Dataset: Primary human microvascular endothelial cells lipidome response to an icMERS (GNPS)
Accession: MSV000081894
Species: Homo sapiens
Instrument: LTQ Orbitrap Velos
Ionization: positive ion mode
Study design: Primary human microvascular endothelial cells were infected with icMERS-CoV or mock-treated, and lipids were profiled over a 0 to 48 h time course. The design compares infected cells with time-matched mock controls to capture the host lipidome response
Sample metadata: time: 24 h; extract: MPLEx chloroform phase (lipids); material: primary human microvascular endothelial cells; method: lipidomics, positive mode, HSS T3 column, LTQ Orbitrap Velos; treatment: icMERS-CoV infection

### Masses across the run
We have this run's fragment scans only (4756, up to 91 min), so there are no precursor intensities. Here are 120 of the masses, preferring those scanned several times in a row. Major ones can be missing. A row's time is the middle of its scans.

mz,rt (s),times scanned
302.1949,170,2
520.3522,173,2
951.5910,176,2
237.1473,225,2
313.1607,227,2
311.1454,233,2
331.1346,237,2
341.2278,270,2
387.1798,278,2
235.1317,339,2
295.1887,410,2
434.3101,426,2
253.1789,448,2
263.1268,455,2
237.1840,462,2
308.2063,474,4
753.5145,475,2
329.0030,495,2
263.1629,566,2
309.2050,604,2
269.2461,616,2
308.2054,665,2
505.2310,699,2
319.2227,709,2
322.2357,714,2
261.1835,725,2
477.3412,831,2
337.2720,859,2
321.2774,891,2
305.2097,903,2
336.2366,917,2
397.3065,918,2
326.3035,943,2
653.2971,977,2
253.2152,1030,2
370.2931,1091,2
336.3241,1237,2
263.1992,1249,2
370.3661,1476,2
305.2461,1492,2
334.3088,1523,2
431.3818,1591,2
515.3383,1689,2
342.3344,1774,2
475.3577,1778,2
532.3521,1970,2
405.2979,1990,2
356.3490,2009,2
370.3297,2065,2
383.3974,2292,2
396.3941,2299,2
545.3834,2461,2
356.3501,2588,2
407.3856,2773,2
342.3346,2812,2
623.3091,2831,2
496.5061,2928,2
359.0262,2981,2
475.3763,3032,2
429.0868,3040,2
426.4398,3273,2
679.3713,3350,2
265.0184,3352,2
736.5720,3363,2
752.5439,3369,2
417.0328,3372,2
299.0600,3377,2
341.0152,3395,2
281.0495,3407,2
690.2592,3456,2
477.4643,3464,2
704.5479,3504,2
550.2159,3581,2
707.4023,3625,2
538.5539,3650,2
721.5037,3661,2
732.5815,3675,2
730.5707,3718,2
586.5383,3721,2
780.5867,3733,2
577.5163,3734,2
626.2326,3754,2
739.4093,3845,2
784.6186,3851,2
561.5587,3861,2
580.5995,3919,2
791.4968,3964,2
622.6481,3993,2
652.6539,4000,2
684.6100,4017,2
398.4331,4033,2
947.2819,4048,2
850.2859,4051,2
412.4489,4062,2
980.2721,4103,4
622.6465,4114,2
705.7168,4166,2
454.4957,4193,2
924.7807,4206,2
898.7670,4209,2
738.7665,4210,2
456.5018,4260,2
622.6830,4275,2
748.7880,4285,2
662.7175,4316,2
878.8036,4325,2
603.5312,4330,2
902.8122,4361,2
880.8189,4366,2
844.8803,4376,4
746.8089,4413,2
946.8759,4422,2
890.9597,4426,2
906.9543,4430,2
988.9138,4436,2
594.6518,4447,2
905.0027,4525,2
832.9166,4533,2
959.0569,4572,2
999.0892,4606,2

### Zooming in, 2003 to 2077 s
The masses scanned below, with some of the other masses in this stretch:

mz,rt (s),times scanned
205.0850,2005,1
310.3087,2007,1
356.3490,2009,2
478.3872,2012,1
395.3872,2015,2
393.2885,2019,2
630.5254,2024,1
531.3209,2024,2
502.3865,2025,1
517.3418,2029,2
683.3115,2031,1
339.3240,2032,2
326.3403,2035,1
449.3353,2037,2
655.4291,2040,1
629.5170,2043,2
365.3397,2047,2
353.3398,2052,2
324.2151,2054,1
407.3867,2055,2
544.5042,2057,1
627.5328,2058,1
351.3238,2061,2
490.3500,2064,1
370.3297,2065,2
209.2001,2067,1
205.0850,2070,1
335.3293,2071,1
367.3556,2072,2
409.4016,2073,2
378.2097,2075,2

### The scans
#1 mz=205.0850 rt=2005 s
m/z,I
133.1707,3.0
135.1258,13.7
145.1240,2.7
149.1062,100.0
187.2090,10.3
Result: Ion formula C12H13O3+; adduct and structure open. This scan alone may not settle the call. Some main peaks are unassigned, so the spectrum may be mixed.

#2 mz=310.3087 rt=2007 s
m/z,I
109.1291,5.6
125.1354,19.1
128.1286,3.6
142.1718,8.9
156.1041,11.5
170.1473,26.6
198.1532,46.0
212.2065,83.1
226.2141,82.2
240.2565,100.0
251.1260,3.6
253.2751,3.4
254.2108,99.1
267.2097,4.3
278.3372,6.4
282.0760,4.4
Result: Ion formula probably C20H40NO+. This scan alone may not settle the call.

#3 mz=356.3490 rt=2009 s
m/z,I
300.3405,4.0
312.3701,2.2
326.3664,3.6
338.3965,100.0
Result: Ion formula C22H46NO2+; adduct and structure open. This scan alone may not settle the call. Some main peaks are unassigned, so the spectrum may be mixed.

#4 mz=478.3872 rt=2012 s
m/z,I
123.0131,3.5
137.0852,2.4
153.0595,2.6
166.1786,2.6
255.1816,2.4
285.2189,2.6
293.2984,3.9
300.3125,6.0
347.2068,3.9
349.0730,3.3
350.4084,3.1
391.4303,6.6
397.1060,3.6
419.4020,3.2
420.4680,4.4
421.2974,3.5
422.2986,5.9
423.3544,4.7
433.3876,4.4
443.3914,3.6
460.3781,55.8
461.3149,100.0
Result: Ion formula probably C29H52NO4+.

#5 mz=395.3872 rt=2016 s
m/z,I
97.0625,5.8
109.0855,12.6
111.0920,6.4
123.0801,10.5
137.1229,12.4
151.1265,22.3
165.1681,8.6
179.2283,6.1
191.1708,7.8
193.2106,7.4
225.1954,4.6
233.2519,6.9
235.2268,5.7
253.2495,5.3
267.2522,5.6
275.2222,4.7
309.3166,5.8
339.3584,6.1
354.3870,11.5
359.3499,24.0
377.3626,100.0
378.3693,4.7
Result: Ion formula C26H51O2+; adduct and structure open. This scan alone may not settle the call. Some main peaks are unassigned, so the spectrum may be mixed.

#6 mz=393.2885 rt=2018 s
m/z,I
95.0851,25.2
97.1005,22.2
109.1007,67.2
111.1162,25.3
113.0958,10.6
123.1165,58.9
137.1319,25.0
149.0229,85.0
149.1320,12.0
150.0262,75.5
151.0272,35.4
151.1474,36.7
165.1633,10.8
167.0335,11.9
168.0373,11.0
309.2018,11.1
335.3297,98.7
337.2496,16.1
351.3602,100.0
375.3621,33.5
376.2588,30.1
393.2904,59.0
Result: Small ions: 165.1633 C12H21+, 151.1474 C11H19+, 149.1320 C11H17+, 137.1319 C10H17+, 123.1165 C9H15+, 113.0958 C7H13O+, 111.1162 C8H15+, 109.1007 C8H13+, 97.1005 C7H13+, 95.0851 C7H11+.

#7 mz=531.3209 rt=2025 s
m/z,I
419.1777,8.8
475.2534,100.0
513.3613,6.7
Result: Ion formula probably C34H39N6+. This scan alone may not settle the call. Some main peaks are unassigned, so the spectrum may be mixed.

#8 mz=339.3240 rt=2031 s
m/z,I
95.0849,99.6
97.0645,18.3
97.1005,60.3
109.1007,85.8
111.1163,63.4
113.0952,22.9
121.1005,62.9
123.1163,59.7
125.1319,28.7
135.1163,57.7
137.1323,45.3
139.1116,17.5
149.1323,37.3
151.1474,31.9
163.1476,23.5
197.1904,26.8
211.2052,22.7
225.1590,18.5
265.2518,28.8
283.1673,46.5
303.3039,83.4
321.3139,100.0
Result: Ion C22H43O2+, likely [M+H]+ of C22H42O2; structure open.
Peaks:
- 95.0849 C7H11+
- 97.0645 C6H9O+
- 97.1005 C7H13+
- 109.1007 C8H13+
- 111.1163 C8H15+
- 113.0952 C7H13O+
- 121.1005 C9H13+
- 123.1163 C9H15+
- 125.1319 C9H17+
- 135.1163 C10H15+
- 137.1323 C10H17+
- 139.1116 C9H15O+
- 149.1323 C11H17+
- 151.1474 C11H19+
- 163.1476 C12H19+
- 211.2052 C14H27O+
- 265.2518 C18H33O+ loss of C4H10O
- 303.3039 C22H39+ loss of 2 H2O
- 321.3139 C22H41O+ loss of H2O

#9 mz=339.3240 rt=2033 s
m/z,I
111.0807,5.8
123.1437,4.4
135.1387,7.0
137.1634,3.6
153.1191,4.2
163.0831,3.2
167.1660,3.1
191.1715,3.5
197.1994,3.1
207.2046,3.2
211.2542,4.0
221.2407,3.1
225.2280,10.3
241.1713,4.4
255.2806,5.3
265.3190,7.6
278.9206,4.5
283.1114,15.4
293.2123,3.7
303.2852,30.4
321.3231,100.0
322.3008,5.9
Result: Ion formula probably C22H43O2+. This scan alone may not settle the call. Some main peaks are unassigned, so the spectrum may be mixed.

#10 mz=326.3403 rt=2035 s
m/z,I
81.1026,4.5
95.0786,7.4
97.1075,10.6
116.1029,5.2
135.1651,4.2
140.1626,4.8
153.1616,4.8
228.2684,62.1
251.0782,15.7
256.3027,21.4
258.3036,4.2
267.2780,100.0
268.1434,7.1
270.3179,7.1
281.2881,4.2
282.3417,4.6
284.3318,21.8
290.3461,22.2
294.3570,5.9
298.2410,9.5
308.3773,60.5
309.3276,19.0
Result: Ion formula probably C21H44NO+.

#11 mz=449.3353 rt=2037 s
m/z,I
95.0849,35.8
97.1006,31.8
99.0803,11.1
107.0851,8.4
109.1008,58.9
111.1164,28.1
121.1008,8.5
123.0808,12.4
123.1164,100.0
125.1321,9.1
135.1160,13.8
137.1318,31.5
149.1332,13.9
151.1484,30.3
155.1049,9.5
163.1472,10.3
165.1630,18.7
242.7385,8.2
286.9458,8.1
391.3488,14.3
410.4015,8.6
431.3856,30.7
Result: Small ions: 165.1630 C12H21+, 163.1472 C12H19+, 137.1318 C10H17+, 135.1160 C10H15+, 125.1321 C9H17+, 123.1164 C9H15+, 121.1008 C9H13+, 111.1164 C8H15+, 109.1008 C8H13+, 107.0851 C8H11+, 99.0803 C6H11O+, 97.1006 C7H13+, 95.0849 C7H11+. Candidate ion formulas, none certain: C26H45N2O4+, score 0.39.

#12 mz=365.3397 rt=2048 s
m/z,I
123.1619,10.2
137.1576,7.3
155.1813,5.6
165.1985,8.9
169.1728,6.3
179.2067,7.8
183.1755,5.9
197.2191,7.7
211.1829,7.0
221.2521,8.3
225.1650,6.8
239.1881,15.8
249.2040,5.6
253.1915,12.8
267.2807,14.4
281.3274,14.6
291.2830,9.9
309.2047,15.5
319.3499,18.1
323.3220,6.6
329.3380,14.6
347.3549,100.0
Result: Ion formula C24H45O2+; adduct and structure open. This scan alone may not settle the call. Some main peaks are unassigned, so the spectrum may be mixed.

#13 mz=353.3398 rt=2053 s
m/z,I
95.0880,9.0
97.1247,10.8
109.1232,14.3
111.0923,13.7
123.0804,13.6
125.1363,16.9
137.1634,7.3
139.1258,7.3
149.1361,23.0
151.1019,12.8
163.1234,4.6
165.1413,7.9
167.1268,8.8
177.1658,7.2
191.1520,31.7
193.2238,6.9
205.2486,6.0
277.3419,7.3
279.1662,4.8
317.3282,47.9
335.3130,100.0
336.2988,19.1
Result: Ion formula C23H45O2+; adduct and structure open. This scan alone may not settle the call. Some main peaks are unassigned, so the spectrum may be mixed.

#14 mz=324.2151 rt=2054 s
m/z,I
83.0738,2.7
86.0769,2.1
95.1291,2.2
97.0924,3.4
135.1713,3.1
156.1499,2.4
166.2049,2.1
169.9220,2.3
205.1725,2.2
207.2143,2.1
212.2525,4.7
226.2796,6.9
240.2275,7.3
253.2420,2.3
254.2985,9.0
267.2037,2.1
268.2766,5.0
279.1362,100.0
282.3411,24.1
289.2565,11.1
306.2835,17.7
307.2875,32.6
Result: Ion formula C18H30NO4+; adduct and structure open. This scan alone may not settle the call.

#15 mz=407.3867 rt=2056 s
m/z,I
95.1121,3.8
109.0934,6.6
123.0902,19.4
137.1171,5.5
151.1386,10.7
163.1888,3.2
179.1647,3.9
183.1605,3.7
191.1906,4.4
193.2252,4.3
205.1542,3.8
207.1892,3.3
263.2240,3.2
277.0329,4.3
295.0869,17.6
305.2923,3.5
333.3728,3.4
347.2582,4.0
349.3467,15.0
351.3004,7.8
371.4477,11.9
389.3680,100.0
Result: Ion formula C27H51O2+; adduct and structure open. This scan alone may not settle the call. Some main peaks are unassigned, so the spectrum may be mixed.

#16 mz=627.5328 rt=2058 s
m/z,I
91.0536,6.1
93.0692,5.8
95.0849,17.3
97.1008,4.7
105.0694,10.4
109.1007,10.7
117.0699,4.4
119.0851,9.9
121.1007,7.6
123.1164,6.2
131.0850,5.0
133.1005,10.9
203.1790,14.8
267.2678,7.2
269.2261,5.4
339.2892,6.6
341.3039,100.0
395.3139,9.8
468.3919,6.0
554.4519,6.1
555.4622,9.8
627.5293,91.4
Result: Ion formula probably C41H71O4+.
Peaks:
- 91.0536 C7H7+
- 93.0692 C7H9+
- 95.0849 C7H11+
- 97.1008 C7H13+
- 105.0694 C8H9+
- 109.1007 C8H13+
- 117.0699 C9H9+
- 119.0851 C9H11+
- 121.1007 C9H13+
- 123.1164 C9H15+
- 131.0850 C10H11+
- 133.1005 C10H13+
- 203.1790 C15H23+
- 267.2678 C18H35O+
- 269.2261 C20H29+
- 339.2892 C21H39O3+
- 341.3039 C21H41O3+
- 395.3139 C24H43O4+
- 627.5293 precursor

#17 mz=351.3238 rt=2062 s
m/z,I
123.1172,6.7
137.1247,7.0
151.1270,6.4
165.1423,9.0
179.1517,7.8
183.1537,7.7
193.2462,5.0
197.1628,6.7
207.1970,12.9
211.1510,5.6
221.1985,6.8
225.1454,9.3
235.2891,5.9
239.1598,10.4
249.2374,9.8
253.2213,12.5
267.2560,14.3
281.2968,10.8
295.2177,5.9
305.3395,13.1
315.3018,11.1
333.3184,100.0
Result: Ion formula probably C23H43O2+. This scan alone may not settle the call.

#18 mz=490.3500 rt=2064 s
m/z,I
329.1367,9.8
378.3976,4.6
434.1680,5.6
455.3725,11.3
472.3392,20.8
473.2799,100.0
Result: Ion formula probably C29H48NO5+. This scan alone may not settle the call. Some main peaks are unassigned, so the spectrum may be mixed.

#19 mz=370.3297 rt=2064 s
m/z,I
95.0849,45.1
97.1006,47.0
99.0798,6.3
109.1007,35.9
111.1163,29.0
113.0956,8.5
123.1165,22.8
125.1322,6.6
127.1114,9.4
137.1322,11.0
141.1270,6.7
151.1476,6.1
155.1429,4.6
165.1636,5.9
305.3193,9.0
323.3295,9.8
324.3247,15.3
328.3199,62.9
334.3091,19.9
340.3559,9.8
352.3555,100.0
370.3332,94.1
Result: Neutral losses: 2 H2O to 334.3091, C2H2O to 328.3199, CH2O2 to 324.3247. Small ions: 165.1636 C12H21+, 151.1476 C11H19+, 141.1270 C9H17O+, 137.1322 C10H17+, 127.1114 C8H15O+, 125.1322 C9H17+, 123.1165 C9H15+, 113.0956 C7H13O+, 111.1163 C8H15+, 109.1007 C8H13+, 99.0798 C6H11O+, 97.1006 C7H13+, 95.0849 C7H11+.

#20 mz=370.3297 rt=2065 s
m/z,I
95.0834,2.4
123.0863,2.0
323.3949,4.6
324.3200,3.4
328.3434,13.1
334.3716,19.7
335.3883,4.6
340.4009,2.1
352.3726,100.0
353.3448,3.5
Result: Ion formula probably C22H44NO3+. This scan alone may not settle the call. Some main peaks are unassigned, so the spectrum may be mixed.

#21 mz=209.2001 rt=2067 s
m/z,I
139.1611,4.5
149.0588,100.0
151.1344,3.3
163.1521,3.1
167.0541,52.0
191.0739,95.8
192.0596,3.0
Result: Ion formula C13H25N2+; adduct and structure open. This scan alone may not settle the call. Some main peaks are unassigned, so the spectrum may be mixed.

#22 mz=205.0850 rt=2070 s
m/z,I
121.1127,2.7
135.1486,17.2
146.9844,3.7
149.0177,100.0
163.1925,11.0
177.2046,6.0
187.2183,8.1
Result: Ion C12H13O3+, likely [M+H]+ of C12H12O3; structure open. Some main peaks are unassigned, so the spectrum may be mixed.

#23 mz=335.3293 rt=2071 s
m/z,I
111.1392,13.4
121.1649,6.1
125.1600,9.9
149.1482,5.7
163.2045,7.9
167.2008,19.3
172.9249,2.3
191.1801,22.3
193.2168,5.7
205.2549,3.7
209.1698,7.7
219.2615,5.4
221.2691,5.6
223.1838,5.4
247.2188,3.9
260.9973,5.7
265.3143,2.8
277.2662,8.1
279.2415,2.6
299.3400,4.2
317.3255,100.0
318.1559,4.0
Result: Ion formula probably C23H43O+. Another ion of the same compound would help confirm this.

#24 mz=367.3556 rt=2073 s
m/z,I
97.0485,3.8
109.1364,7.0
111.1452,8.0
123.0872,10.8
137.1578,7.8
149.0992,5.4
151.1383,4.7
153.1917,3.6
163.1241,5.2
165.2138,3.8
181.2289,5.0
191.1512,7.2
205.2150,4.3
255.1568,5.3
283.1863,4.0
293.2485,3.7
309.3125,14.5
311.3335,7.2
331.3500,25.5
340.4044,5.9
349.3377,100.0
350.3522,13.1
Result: Ion formula probably C24H47O2+. Some main peaks are unassigned, so the spectrum may be mixed.

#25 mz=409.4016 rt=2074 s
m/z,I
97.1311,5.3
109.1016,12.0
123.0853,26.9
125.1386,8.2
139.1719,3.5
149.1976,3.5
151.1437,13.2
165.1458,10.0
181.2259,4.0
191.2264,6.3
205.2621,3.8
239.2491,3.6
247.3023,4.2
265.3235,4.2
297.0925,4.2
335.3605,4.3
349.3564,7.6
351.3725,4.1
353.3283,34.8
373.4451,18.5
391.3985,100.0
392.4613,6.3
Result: Ion formula C27H53O2+; adduct and structure open. This scan alone may not settle the call. Some main peaks are unassigned, so the spectrum may be mixed.

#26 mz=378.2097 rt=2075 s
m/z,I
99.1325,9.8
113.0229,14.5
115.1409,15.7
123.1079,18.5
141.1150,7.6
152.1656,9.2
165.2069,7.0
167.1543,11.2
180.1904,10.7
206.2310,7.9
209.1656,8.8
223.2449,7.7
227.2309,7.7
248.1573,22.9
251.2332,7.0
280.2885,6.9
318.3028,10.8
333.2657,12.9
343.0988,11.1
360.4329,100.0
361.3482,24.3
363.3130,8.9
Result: Small ions: 167.1543 C10H19N2+, 113.0229 C5H5O3+.

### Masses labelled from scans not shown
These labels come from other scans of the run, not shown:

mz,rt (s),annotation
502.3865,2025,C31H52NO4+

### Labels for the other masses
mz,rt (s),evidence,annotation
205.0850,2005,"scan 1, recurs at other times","probably C12H13O3+ (the spectrum may be mixed) (perhaps background, or a peak's tail)"
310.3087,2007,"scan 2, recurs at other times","tentatively C20H40NO+ (perhaps background, or a peak's tail)"
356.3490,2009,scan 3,probably C22H46NO2+ (the spectrum may be mixed)
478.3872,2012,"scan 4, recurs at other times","tentatively C29H52NO4+ (perhaps background, or a peak's tail)"
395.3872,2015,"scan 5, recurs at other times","probably C26H51O2+ (the spectrum may be mixed) (perhaps background, or a peak's tail)"
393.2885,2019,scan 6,not assigned
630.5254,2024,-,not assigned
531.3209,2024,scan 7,tentatively C34H39N6+ (the spectrum may be mixed)
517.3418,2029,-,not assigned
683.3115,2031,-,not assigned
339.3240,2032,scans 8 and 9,probably C22H42O2 [M+H]+
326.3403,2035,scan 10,tentatively C21H44NO+
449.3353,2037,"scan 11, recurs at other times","not assigned (perhaps background, or a peak's tail)"
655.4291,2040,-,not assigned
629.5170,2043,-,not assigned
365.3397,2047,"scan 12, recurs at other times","probably C24H45O2+ (the spectrum may be mixed) (perhaps background, or a peak's tail)"
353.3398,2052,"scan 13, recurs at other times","probably C23H45O2+ (the spectrum may be mixed) (perhaps background, or a peak's tail)"
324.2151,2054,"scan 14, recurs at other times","probably C18H30NO4+ (perhaps background, or a peak's tail)"
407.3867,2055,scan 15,probably C27H51O2+ (the spectrum may be mixed)
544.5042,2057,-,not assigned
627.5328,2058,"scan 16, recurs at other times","tentatively C41H71O4+ (perhaps background, or a peak's tail)"
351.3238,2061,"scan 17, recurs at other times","tentatively C23H43O2+ (perhaps background, or a peak's tail)"
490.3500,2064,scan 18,tentatively C29H48NO5+ (the spectrum may be mixed)
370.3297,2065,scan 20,tentatively C22H44NO3+ (the spectrum may be mixed)
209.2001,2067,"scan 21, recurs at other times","probably C13H25N2+ (the spectrum may be mixed) (perhaps background, or a peak's tail)"
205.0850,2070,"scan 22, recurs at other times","probably C12H12O3 [M+H]+ (the spectrum may be mixed) (perhaps background, or a peak's tail)"
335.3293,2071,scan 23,tentatively C23H43O+
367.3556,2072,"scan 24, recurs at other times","tentatively C24H47O2+ (the spectrum may be mixed) (perhaps background, or a peak's tail)"
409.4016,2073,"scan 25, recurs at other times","probably C27H53O2+ (the spectrum may be mixed) (perhaps background, or a peak's tail)"
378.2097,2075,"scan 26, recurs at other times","not assigned (perhaps background, or a peak's tail)"